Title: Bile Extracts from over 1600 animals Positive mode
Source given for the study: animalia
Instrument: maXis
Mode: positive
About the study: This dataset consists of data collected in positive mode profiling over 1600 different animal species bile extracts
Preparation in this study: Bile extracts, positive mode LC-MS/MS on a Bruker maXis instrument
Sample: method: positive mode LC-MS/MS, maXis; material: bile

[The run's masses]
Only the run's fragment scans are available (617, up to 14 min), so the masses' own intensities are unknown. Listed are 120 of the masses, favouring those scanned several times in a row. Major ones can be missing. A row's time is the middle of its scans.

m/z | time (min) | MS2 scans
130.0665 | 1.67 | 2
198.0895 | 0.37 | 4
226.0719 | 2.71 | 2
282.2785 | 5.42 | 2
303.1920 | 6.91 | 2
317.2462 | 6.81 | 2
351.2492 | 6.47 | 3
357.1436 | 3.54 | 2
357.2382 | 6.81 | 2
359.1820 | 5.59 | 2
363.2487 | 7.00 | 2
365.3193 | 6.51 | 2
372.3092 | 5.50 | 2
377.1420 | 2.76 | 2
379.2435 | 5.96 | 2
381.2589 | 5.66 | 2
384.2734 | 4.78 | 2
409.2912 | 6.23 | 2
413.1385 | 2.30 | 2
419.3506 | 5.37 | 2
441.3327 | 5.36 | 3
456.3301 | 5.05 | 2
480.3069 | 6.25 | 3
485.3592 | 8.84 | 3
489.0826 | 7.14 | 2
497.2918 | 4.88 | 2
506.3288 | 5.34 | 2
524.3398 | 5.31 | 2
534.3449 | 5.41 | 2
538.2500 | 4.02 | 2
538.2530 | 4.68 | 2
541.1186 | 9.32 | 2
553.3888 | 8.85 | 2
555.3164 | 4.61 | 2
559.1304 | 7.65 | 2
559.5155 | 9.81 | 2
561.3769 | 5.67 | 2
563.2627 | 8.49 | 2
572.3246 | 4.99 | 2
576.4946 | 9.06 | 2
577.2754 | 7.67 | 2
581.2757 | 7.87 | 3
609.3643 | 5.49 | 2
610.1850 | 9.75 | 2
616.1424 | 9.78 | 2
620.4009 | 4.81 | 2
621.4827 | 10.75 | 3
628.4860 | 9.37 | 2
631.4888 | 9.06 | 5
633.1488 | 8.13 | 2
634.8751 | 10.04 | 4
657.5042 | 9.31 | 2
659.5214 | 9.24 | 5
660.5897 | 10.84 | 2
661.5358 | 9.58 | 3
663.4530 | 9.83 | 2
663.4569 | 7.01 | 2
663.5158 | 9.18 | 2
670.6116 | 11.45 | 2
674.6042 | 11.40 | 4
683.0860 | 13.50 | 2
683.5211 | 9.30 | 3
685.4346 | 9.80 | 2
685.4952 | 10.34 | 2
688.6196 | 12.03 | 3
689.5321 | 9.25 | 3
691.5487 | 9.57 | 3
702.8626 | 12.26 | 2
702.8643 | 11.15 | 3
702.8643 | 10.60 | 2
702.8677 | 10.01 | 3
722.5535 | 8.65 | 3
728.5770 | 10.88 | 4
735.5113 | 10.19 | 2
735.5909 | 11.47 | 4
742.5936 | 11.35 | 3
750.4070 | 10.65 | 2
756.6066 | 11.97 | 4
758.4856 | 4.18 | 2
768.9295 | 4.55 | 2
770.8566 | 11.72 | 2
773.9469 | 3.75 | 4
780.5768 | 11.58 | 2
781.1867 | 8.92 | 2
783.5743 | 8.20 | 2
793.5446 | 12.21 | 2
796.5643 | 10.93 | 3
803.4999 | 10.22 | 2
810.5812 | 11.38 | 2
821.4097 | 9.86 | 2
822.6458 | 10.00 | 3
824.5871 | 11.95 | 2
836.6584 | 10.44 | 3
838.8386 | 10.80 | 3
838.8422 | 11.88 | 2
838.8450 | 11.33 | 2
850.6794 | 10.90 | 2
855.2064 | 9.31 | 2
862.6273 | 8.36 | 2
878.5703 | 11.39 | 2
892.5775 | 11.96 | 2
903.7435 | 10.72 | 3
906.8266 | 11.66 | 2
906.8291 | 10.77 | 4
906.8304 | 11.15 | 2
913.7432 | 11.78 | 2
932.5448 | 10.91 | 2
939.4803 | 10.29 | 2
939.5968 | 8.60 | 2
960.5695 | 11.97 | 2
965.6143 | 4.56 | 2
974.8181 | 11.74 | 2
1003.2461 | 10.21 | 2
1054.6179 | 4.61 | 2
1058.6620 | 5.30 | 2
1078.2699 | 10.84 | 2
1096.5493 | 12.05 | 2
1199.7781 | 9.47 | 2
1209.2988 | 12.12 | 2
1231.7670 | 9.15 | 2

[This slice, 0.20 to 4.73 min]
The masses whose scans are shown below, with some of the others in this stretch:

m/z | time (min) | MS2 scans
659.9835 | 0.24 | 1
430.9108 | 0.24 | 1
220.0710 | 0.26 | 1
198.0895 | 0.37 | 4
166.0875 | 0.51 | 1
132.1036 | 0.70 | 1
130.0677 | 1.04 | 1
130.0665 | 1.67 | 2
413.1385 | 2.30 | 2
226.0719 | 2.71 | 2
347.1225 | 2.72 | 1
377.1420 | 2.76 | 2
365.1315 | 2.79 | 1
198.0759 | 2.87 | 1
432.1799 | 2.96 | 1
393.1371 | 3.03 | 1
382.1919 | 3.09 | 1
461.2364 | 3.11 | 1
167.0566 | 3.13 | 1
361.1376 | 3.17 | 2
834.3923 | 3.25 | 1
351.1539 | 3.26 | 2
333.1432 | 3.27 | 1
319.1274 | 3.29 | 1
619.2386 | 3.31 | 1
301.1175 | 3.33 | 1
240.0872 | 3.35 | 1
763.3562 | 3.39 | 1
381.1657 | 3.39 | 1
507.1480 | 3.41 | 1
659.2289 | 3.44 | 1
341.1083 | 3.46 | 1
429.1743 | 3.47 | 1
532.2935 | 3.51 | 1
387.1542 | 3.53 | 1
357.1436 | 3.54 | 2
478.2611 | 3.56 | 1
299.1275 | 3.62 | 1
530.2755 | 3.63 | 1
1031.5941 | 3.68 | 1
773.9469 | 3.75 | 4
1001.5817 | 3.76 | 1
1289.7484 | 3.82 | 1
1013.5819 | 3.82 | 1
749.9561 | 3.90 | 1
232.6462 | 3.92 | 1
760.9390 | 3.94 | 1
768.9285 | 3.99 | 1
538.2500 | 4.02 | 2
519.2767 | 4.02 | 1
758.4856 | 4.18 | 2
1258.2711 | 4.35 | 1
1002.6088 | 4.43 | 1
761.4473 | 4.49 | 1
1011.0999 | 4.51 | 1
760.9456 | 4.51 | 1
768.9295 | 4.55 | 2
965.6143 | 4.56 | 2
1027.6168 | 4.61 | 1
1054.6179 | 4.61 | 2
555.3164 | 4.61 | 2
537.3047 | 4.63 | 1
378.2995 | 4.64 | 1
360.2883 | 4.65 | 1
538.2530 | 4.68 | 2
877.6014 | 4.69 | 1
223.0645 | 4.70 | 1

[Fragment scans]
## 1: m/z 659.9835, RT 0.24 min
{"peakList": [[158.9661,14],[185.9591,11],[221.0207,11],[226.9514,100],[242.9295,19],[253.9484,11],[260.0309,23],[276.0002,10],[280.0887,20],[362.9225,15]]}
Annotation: Likely inorganic or metal-containing ion. A better scan would help confirm this. Estimated probability 0.78.

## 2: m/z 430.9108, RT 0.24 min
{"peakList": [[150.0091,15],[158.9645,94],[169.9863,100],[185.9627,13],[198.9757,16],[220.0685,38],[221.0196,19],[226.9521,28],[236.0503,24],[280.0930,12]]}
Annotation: Likely salt cluster ion. A better scan would help confirm this. Estimated probability 0.93.

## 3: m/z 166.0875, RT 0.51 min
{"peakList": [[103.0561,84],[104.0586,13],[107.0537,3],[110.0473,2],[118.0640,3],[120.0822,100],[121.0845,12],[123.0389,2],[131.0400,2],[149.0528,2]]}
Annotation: Best ion formula, uncertain: C9H12NO2+. A better scan would help confirm this. Estimated probability 0.77.

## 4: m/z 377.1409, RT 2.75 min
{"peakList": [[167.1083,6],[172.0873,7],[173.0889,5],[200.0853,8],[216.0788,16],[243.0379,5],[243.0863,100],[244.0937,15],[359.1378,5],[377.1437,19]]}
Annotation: Assigned ions: 359.1378 C17H19N4O5+, 244.0937 C9H14N3O5+, 172.0873 C10H10N3+, 167.1083 C10H15O2+. Tentatively Riboflavin, Cc1cc2nc3c(=O)[nH]c(=O)nc-3n(CC(O)C(O)C(O)CO)c2cc1C (C17H20N4O6, [M+H]+). Estimated probability 0.58. Class: Pteridines and derivatives.
Candidates for C17H20N4O6 [M+H]+, with the chance of each:
  Riboflavin, Cc1cc2nc3c(=O)[nH]c(=O)nc-3n(CC(O)C(O)C(O)CO)c2cc1C, p=0.58
  something else, p=0.42

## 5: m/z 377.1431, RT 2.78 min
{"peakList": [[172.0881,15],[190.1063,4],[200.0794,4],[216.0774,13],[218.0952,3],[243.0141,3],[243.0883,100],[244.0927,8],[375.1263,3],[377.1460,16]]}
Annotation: Fragments: 216.0774 C11H10N3O2+, 172.0881 C10H10N3+. [M+H]+ of C17H20N4O6: Riboflavin, Cc1cc2nc3c(=O)[nH]c(=O)nc-3n(CC(O)C(O)C(O)CO)c2cc1C. Estimated probability 0.91. Class: Pteridines and derivatives.
Candidates for C17H20N4O6 [M+H]+, with the chance of each:
  Riboflavin, Cc1cc2nc3c(=O)[nH]c(=O)nc-3n(CC(O)C(O)C(O)CO)c2cc1C, p=0.91
  something else, p=0.09

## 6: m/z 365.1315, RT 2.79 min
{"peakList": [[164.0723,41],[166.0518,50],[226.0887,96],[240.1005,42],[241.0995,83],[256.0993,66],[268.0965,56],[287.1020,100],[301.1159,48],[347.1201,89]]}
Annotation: Probably not a sample metabolite as such: calcium adduct ion, CaC17H27NO3S+. Estimated probability 0.51.

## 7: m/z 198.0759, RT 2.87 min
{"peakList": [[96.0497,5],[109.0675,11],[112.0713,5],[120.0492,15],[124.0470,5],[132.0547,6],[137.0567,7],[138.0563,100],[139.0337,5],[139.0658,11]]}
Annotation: Likely formula C9H11NO4 ([M+H]+, ion C9H12NO4+). Estimated probability 0.80.

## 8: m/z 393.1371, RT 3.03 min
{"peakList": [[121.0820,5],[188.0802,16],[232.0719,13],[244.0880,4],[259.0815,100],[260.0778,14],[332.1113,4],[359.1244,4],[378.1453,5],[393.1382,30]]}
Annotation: Assigned ions: 260.0778 C10H14NO7+, 232.0719 C11H10N3O3+. [M+H]+ of C17H20N4O7; a weak lead is Riboflavol, Cc1cc2nc3c(=O)n(O)c(=O)nc-3n(CC(O)C(O)C(O)CO)c2cc1C or something close to it. Estimated probability 0.57. Class: Pteridines and derivatives.
Candidates for C17H20N4O7 [M+H]+, with the chance of each:
  Riboflavol, Cc1cc2nc3c(=O)n(O)c(=O)nc-3n(CC(O)C(O)C(O)CO)c2cc1C, p=0.37
  Cc1cc2nc3c(=O)[nH]c(=O)nc-3n(CC(O)C(O)C(O)CO)c2cc1CO, p=0.21
  COc1cc2c(cc1C)nc1c(=O)[nH]c(=O)nc-1n2CC(O)C(O)C(O)CO, p=0.07
  something else, p=0.35

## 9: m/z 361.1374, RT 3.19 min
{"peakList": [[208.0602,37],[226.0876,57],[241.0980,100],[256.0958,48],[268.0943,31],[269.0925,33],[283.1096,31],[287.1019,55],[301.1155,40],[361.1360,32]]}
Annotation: Likely formula C18H20N2O6 ([M+H]+, ion C18H21N2O6+). A better scan would help confirm this. Estimated probability 0.72.

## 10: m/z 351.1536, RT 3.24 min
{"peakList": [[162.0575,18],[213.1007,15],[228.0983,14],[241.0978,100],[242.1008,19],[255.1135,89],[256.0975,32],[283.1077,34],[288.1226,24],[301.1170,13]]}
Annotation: Assigned product ions: 283.1077 C16H15N2O3+, 255.1135 C15H15N2O2+, 241.0978 C14H13N2O2+. Best ion formula, uncertain: C17H23N2O6+. Estimated probability 0.62.

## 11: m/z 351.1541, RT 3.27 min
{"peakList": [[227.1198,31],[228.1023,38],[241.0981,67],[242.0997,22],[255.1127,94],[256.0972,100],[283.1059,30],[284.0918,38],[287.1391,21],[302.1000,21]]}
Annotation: Assigned product ions: 256.0972 C15H14NO3+, 255.1127 C15H15N2O2+, 241.0981 C14H13N2O2+. Best ion formula, uncertain: C17H23N2O6+. Estimated probability 0.54.

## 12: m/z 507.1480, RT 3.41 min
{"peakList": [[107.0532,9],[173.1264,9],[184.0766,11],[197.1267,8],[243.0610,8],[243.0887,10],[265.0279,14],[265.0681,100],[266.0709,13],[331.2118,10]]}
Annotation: Best ion formula, uncertain: C24H20N8NaO4+. A better scan would help confirm this. Estimated probability 0.77.

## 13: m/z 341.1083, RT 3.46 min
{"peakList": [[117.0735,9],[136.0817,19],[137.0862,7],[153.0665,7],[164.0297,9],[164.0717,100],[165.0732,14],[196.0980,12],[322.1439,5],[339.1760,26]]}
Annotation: Likely formula C16H18N2O5 ([M+Na]+, ion C16H18N2NaO5+). This ion alone may not settle the call. Estimated probability 0.85.

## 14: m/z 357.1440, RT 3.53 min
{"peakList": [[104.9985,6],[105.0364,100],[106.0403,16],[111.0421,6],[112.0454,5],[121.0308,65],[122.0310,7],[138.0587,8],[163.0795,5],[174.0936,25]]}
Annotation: Best ion formula, uncertain: C19H21N2O5+. A better scan would help confirm this. Much of the strong signal is not assigned to this ion.

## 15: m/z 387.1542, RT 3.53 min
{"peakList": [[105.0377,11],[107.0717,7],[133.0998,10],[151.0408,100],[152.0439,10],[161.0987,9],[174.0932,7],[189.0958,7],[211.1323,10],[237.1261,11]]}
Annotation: Best ion formula, uncertain: C18H24N2NaO6+. This ion alone may not settle the call. Estimated probability 0.75.

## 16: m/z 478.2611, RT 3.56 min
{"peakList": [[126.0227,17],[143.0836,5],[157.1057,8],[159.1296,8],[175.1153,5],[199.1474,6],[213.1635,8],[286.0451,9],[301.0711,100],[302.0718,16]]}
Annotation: The ion is C26H40NO5S+. A better scan would help confirm this. Much of the strong signal is not assigned to this ion.

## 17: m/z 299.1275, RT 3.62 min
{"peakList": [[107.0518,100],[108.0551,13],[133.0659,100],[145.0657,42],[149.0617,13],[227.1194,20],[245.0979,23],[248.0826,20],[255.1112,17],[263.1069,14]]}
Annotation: Fragment formulas: 263.1069 C18H15O2+, 245.0979 C18H13O+, 145.0657 C10H9O+, 133.0659 C9H9O+. [M+H]+ of C18H18O4, probably Enterolactone, O=C1OCC(Cc2cccc(O)c2)C1Cc1cccc(O)c1. Estimated probability 0.86. Class: Furanoid lignans.
Candidates for C18H18O4 [M+H]+, with the chance of each:
  Enterolactone, O=C1OCC(Cc2cccc(O)c2)C1Cc1cccc(O)c1, p=0.86
  something else, p=0.14

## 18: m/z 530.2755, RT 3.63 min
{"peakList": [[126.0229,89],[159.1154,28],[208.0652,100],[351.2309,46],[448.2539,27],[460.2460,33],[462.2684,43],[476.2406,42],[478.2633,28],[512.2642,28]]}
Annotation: Assigned product ions: 351.2309 C24H31O2+, 208.0652 C7H14NO4S+, 126.0229 C2H8NO3S+. Likely formula C26H43NO8S ([M+H]+, ion C26H44NO8S+). Estimated probability 0.82.

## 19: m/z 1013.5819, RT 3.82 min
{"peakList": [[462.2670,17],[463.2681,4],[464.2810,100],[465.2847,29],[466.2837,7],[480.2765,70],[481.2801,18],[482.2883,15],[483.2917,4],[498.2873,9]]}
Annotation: Best ion formula, uncertain: C52H89N2O13S2+. This ion alone may not settle the call. Estimated probability 0.62.

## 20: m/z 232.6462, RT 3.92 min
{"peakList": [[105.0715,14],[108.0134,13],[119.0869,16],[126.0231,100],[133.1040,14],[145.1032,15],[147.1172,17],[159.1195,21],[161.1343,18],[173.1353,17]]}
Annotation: Not annotated.

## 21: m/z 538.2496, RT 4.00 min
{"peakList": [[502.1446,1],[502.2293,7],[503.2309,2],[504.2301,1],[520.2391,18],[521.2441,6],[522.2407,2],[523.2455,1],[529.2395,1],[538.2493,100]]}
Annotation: Mass differences fit H2O to 520.2391, 2 H2O to 502.2293.

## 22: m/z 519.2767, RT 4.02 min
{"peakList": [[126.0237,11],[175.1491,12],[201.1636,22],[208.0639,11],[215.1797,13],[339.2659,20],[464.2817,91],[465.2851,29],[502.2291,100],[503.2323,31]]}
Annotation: Not annotated.

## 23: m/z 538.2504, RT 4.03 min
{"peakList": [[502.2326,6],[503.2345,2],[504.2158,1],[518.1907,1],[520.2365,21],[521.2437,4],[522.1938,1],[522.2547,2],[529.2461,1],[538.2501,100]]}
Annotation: Tentative formulas, best first: C23H40NO13+ 0.63. If right, neutral C23H39NO13, [M+H]+. Assuming C23H40NO13+: fragments: 520.2365 C23H38NO12+, 502.2326 C23H36NO11+. Mass differences fit 2 H2O to 502.2326.

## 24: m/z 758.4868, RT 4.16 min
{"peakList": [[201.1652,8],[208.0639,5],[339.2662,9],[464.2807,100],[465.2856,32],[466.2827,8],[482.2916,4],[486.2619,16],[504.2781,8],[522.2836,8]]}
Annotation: Tentative formulas, best first: C40H72NO10S+ 0.13.

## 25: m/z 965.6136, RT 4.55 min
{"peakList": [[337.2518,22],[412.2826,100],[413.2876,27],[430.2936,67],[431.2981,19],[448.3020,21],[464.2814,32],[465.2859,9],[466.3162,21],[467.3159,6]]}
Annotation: Likely formula C27H46O5S ([2M+H]+, ion C54H93O10S2+). This ion alone may not settle the call. Estimated probability 0.74.

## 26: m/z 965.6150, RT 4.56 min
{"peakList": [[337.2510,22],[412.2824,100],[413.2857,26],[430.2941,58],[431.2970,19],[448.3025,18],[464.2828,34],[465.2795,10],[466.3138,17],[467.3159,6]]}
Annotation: Best ion formula, uncertain: C54H93O10S2+. This ion alone may not settle the call. Estimated probability 0.67.

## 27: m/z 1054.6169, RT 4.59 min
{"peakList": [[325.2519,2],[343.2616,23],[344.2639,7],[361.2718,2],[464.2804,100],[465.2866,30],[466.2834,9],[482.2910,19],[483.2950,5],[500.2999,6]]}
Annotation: [2M+NH4]+ of C26H46O8S; a weak lead is CC(CCC(CCO)OS(=O)(=O)O)C1CCC2C3C(O)CC4CC(O)CCC4(C)C3CC(O)C12C or something close to it. This ion alone may not settle the call. Estimated probability 0.52.

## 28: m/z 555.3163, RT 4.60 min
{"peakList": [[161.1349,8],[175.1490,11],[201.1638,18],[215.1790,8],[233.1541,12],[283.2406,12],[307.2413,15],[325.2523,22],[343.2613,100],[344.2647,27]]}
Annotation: Fragment formulas: 343.2613 C23H35O2+, 325.2523 C23H33O+, 283.2406 C21H31+, 233.1541 C15H21O2+, 201.1638 C15H21+, 175.1490 C13H19+. Likely CC(CC(=O)O)C1CCC2C3C(O)CC4CC(OC5OC(C(=O)O)C(O)C(O)C5O)CCC4(C)C3CCC12C or a close isomer (C29H46O10, [M+H]+). Estimated probability 0.90. Class: Steroids and steroid derivatives.
Candidates for C29H46O10 [M+H]+, with the chance of each:
  CC(CC(=O)O)C1CCC2C3C(O)CC4CC(OC5OC(C(=O)O)C(O)C(O)C5O)CCC4(C)C3CCC12C, p=0.44
  CC(CC(=O)OC1OC(C(=O)O)C(O)C(O)C1O)C1CCC2C3C(O)CC4CC(O)CCC4(C)C3CCC12C, p=0.06
  CC(CC(=O)O)C1CCC2C3CCC4CC(OC5OC(C(=O)O)C(O)C(O)C5O)CCC4(C)C3CC(O)C12C (in silico), p=0.05
  something else, p=0.45

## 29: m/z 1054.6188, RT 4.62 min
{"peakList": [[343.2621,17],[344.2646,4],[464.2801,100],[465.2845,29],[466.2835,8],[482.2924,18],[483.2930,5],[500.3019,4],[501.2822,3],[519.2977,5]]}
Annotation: [2M+NH4]+ of C26H46O8S; a weak lead is CC(CCC(CCO)OS(=O)(=O)O)C1CCC2C3C(O)CC4CC(O)CCC4(C)C3CC(O)C12C or something close to it. This ion alone may not settle the call. Estimated probability 0.52.

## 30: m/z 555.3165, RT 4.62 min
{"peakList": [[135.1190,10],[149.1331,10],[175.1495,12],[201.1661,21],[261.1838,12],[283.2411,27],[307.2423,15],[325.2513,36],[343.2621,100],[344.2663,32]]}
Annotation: Assigned product ions: 343.2621 C23H35O2+, 325.2513 C23H33O+, 283.2411 C21H31+. Likely CC(CC(=O)O)C1CCC2C3C(O)CC4CC(OC5OC(C(=O)O)C(O)C(O)C5O)CCC4(C)C3CCC12C or a close isomer (C29H46O10, [M+H]+). Estimated probability 0.88. Class: Steroids and steroid derivatives.
Candidates for C29H46O10 [M+H]+, with the chance of each:
  CC(CC(=O)O)C1CCC2C3C(O)CC4CC(OC5OC(C(=O)O)C(O)C(O)C5O)CCC4(C)C3CCC12C, p=0.43
  CC(CC(=O)OC1OC(C(=O)O)C(O)C(O)C1O)C1CCC2C3C(O)CC4CC(O)CCC4(C)C3CCC12C, p=0.06
  CC(CC(=O)O)C1CCC2C3CCC4CC(OC5OC(C(=O)O)C(O)C(O)C5O)CCC4(C)C3CC(O)C12C (in silico), p=0.05
  something else, p=0.46

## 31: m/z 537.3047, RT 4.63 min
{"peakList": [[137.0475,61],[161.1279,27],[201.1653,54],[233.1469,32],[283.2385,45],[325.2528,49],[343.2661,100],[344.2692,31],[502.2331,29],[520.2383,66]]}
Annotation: Assigned ions: 343.2661 C23H35O2+, 201.1653 C15H21+. The ion is C29H45O9+. Much of the strong signal is not assigned to this ion.

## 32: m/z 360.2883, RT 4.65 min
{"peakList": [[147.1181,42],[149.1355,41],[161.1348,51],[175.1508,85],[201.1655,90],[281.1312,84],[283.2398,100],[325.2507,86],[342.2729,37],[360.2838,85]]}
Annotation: Mass differences fit H2O + NH3 to 325.2507. Small ions: 147.1181 C11H15+.

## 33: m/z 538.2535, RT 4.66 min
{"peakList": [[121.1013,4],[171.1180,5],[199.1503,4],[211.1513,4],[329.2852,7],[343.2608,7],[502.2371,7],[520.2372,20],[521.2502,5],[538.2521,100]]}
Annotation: Mass differences fit 2 H2O to 502.2371. Small ions: 171.1180 C13H15+.

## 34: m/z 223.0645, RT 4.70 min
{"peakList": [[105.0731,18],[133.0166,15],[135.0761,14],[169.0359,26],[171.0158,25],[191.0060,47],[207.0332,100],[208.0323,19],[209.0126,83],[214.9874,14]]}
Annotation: Likely metal adduct ion. Estimated probability 0.67.

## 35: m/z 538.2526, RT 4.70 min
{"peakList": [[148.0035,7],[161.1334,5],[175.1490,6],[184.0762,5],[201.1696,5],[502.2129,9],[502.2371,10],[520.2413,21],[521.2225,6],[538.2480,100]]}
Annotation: Tentative formulas, best first: C29H36N3O7+ 0.72. If right, neutral C29H35N3O7, [M+H]+. Assuming C29H36N3O7+: assigned product ions: 520.2413 C29H34N3O6+, 502.2371 C29H32N3O5+, 184.0762 C12H10NO+, 175.1490 C13H19+, 161.1334 C12H17+. Mass differences fit H2O to 520.2413, 2 H2O to 502.2371.

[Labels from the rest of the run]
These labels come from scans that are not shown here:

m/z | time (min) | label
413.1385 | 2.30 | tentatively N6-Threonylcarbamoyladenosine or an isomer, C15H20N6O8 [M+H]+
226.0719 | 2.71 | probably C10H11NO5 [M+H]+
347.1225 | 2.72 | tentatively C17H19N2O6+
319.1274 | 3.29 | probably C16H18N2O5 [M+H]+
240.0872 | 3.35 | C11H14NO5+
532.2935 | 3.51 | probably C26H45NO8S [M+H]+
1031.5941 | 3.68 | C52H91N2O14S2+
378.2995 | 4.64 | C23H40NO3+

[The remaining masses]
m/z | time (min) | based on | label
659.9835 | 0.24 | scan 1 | probably an inorganic or metal-containing ion
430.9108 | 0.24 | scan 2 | probably a salt cluster ion
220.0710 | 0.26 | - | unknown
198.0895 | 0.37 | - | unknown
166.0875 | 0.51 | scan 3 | tentatively C9H12NO2+
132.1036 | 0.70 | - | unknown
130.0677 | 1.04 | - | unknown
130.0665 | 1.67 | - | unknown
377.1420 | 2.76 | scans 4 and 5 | Riboflavin, C17H20N4O6 [M+H]+
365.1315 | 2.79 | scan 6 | probably a calcium adduct ion
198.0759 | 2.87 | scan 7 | probably C9H11NO4 [M+H]+
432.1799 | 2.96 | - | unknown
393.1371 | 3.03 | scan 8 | tentatively Riboflavol or an isomer, C17H20N4O7 [M+H]+
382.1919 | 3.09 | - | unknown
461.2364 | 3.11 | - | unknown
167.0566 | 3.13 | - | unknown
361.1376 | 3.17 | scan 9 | probably C18H20N2O6 [M+H]+
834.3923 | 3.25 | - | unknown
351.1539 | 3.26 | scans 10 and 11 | tentatively C17H23N2O6+
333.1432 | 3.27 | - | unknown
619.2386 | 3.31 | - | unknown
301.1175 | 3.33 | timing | probably [M+H-H2O]+ of the molecule that gives 319.1274 (C16H18N2O5)
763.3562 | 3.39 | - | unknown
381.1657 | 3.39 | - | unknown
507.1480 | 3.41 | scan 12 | tentatively C24H20N8NaO4+
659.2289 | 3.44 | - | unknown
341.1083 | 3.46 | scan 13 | probably C16H18N2O5 [M+Na]+
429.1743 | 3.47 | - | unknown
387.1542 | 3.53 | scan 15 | tentatively C18H24N2NaO6+
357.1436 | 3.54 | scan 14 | tentatively C19H21N2O5+ (the spectrum may be mixed)
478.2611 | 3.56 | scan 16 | probably C26H40NO5S+ (the spectrum may be mixed)
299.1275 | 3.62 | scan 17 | likely Enterolactone, C18H18O4 [M+H]+
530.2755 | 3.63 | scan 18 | probably C26H43NO8S [M+H]+
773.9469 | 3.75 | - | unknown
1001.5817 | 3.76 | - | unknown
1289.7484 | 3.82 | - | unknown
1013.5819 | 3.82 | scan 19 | tentatively C52H89N2O13S2+
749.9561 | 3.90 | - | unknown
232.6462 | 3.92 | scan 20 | unknown
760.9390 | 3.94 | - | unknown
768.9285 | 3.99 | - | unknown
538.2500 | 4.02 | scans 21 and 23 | unknown
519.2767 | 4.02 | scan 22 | unknown
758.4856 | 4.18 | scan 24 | unknown
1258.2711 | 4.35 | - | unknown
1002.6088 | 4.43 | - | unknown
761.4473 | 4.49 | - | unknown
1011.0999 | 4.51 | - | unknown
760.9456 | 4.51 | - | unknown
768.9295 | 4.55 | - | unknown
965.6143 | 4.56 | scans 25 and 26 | probably C27H46O5S [2M+H]+
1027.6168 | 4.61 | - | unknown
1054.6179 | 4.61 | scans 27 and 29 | tentatively CC(CCC(CCO)OS(=O)(=O)O)C1CCC2C3C(O)CC4CC(O)CCC4(C)C3CC(O)C12C or an isomer, C26H46O8S [2M+NH4]+
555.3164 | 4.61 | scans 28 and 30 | likely CC(CC(=O)O)C1CCC2C3C(O)CC4CC(OC5OC(C(=O)O)C(O)C(O)C5O)CCC4(C)C3CCC12C or an isomer, C29H46O10 [M+H]+
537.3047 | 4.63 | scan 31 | probably C29H45O9+ (the spectrum may be mixed)
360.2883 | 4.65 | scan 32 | unknown
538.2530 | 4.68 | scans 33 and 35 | unknown
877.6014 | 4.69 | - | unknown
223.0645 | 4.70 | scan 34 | probably a metal adduct ion

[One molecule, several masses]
- At 3.29 min, 2 masses probably come from one molecule, C16H18N2O5: 319.1274 [M+H]+ and 301.1175 [M+H-H2O]+.